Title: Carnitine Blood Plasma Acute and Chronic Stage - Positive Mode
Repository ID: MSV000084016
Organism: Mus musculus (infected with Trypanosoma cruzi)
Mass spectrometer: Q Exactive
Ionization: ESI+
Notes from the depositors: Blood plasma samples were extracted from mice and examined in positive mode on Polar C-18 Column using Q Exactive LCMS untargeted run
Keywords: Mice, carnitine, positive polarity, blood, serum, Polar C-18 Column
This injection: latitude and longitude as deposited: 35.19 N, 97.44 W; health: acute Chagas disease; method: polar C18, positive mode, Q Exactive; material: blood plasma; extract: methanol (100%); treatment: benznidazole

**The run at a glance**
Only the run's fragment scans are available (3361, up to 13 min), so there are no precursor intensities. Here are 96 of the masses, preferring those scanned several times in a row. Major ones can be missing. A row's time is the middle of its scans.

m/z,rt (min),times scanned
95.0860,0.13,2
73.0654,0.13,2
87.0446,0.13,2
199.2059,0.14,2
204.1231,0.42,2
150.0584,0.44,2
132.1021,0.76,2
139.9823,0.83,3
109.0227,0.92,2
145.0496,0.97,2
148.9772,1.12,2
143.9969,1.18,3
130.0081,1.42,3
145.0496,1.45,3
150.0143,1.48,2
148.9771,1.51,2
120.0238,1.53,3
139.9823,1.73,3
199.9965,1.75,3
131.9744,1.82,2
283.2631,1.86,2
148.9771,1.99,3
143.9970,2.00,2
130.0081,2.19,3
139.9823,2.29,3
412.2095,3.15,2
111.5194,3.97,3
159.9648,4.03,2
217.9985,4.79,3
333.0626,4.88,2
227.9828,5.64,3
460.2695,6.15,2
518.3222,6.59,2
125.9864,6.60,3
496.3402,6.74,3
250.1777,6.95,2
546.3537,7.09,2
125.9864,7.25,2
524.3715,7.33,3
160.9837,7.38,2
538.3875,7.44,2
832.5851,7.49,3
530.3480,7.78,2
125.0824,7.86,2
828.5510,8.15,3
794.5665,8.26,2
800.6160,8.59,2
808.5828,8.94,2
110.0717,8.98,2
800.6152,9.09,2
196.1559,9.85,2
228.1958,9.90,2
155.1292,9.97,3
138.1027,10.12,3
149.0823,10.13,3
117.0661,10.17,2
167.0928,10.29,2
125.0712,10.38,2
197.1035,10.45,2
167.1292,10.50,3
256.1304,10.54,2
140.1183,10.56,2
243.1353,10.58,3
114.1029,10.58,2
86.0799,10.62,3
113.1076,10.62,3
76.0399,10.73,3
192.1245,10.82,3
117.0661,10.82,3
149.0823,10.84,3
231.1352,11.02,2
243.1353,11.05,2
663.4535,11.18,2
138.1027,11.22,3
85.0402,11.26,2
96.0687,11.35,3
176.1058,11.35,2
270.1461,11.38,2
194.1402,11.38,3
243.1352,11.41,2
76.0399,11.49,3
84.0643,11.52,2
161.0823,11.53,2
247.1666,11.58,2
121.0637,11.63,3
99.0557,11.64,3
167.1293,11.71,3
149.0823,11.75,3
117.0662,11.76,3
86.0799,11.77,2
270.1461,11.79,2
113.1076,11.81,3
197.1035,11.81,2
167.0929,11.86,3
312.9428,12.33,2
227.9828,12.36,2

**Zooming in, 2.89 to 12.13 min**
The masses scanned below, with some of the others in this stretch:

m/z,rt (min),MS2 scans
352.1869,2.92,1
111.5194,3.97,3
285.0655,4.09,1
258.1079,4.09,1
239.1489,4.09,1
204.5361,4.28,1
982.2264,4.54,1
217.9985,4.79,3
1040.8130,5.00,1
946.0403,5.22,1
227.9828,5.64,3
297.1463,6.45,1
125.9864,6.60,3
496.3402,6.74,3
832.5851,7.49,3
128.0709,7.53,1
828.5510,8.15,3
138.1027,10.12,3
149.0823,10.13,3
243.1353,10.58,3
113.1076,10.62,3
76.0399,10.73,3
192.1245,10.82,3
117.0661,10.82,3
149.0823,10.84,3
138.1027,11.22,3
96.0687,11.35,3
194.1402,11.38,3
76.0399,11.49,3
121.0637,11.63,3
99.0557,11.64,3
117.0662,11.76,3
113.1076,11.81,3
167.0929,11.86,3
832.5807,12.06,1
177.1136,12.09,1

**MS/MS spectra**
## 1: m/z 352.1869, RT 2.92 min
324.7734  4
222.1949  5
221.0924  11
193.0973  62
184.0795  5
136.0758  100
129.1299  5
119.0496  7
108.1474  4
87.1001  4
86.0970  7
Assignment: Tentative composition C17H26N3O5+. The call may need more than this one scan.
Fragment ions:
- 221.0924 = C11H13N2O3+ (loss of C6H13NO2)
- 193.0973 = C10H13N2O2+ (loss of C7H13NO3)
- 136.0758 = C8H10NO+
- 119.0496 = C8H7O+
- 86.0970 = C5H12N+
Ranked candidates for C17H25N3O5 [M+H]+:
- Ser-Phe-Val, CC(C)C(NC(=O)C(Cc1ccccc1)NC(=O)C(N)CO)C(=O)O, p=0.12
- not listed, p=0.88

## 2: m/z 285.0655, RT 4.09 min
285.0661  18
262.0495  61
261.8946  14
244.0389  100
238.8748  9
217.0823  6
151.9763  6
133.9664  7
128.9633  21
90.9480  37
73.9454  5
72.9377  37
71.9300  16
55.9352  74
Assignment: Reads as iron adduct ion (FeC8H22N2O3Cl+).

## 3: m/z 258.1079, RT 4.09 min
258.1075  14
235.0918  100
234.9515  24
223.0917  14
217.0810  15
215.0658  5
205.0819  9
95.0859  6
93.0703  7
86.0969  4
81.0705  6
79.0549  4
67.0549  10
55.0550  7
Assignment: Small ions: 93.0703 C7H9+, 67.0549 C5H7+, 55.0550 C4H7+.

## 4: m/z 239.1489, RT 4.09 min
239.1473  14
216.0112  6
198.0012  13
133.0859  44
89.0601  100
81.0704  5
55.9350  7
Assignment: [M+H]+ of C10H22O6, probably pentaethylene glycol, OCCOCCOCCOCCOCCO. Likely class: Organooxygen compounds.
Fragment ions:
- 239.1473 = precursor
- 133.0859 = C6H13O3+ (loss of C4H10O3)
- 89.0601 = C4H9O2+ (loss of C6H14O4)
- 81.0704 = C6H9+
Ranked candidates for C10H22O6 [M+H]+:
- pentaethylene glycol, OCCOCCOCCOCCOCCO, p=0.80
- not listed, p=0.20

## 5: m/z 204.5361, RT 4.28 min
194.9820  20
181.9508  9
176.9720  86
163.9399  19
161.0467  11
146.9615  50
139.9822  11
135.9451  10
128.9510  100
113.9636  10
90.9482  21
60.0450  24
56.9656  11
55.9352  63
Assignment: Reads as inorganic or metal-containing ion.

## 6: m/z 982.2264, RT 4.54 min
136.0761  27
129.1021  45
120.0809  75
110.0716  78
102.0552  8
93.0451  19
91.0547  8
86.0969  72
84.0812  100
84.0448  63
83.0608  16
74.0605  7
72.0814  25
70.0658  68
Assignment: Small ions: 136.0761 C8H10NO+, 120.0809 C8H10N+, 110.0716 C5H8N3+, 102.0552 C4H8NO2+, 93.0451 C5H5N2+, 91.0547 C7H7+, 86.0969 C5H12N+, 84.0812 C5H10N+, 84.0448 C4H6NO+, 83.0608 C4H7N2+, 74.0605 C3H8NO+, 72.0814 C4H10N+, 70.0658 C4H8N+. Possible markers: 136.0761 (tyrosine immonium), 120.0809 (phenylalanine immonium), 110.0716 (histidine immonium).

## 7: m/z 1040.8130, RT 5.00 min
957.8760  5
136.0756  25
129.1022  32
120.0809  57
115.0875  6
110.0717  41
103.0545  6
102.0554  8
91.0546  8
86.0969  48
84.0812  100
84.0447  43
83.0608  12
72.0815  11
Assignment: Small ions: 120.0809 C8H10N+, 115.0875 C5H11N2O+, 103.0545 C8H7+, 102.0554 C4H8NO2+, 91.0546 C7H7+, 86.0969 C5H12N+, 84.0812 C5H10N+, 84.0447 C4H6NO+, 83.0608 C4H7N2+, 72.0815 C4H10N+. Possible markers: 120.0809 (phenylalanine immonium), 86.0969 (leucine or isoleucine immonium), 84.0812 (lysine or pipecolate immonium).

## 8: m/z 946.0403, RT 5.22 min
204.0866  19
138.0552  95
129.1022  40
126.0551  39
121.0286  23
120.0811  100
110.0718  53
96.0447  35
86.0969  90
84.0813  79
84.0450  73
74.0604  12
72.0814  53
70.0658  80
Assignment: Small ions: 120.0811 C8H10N+, 96.0447 C5H6NO+, 86.0969 C5H12N+, 84.0813 C5H10N+, 84.0450 C4H6NO+, 74.0604 C3H8NO+, 72.0814 C4H10N+, 70.0658 C4H8N+. Possible markers: 120.0811 (phenylalanine immonium), 86.0969 (leucine or isoleucine immonium), 84.0813 (lysine or pipecolate immonium).

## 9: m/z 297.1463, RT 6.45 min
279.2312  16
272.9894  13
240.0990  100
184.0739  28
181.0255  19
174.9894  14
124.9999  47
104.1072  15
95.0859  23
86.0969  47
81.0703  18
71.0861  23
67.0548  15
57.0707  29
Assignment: Small ions: 104.1072 C5H14NO+, 95.0859 C7H11+, 86.0969 C5H12N+, 81.0703 C6H9+, 71.0861 C5H11+, 67.0548 C5H7+, 57.0707 C4H9+. Possible markers: 104.1072 (choline).

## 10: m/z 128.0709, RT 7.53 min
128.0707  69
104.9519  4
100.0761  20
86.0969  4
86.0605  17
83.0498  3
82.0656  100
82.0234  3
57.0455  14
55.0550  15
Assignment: Tentative composition C6H10NO2+.
Fragment ions:
- 128.0707 = precursor
- 100.0761 = C5H10NO+ (loss of CO)
- 86.0605 = C4H8NO+ (loss of C2H2O)
- 82.0656 = C5H8N+ (loss of CH2O2)
- 55.0550 = C4H7+ (loss of C2H3NO2)

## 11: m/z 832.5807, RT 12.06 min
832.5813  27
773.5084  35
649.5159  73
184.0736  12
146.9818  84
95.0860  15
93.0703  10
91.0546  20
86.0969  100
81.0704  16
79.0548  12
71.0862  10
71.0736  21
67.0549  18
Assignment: C46H84NNaO8P+; most likely C46H84NO8P as [M+Na]+. No structure assigned.
Fragment ions:
- 832.5813 = precursor
- 773.5084 = C43H75NaO8P+ (loss of C3H9N)
- 146.9818 = C2H5NaO4P+
- 95.0860 = C7H11+
- 93.0703 = C7H9+
- 91.0546 = C7H7+
- 86.0969 = C5H12N+
- 81.0704 = C6H9+
- 79.0548 = C6H7+
- 71.0862 = C5H11+
- 67.0549 = C5H7+

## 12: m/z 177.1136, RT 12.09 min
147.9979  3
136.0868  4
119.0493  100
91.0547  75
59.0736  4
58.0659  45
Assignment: The ion is C9H13N4+. This ion alone may not settle the call.
Fragment ions:
- 91.0547 = C7H7+ (loss of C2H6N4)
- 58.0659 = C3H8N+ (loss of C6H5N3)

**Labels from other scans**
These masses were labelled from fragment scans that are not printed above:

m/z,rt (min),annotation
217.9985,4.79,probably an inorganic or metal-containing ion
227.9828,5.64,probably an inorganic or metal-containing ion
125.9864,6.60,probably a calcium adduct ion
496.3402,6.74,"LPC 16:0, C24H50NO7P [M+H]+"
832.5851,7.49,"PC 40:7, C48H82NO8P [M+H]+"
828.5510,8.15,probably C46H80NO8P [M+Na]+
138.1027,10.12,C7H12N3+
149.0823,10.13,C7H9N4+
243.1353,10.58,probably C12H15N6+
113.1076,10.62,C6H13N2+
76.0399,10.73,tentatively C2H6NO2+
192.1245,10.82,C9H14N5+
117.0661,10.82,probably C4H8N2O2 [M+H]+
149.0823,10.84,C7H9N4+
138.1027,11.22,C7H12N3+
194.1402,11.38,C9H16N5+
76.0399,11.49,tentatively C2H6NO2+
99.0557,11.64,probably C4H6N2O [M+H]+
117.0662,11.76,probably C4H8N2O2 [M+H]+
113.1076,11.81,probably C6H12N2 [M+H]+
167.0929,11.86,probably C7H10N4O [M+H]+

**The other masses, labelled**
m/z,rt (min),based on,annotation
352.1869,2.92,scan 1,tentatively C17H26N3O5+
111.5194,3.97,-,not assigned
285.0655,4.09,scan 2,probably an iron adduct ion
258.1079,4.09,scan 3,not assigned
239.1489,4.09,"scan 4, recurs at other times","likely pentaethylene glycol, C10H22O6 [M+H]+, usually a lab contaminant (perhaps background, or a peak's tail)"
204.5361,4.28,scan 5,probably an inorganic or metal-containing ion
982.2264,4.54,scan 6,not assigned
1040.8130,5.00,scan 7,not assigned
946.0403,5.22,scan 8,not assigned
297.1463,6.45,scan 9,not assigned
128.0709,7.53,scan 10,tentatively C6H10NO2+
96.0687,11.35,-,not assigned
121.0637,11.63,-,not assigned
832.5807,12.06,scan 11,probably C46H84NO8P [M+Na]+
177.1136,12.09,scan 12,probably C9H13N4+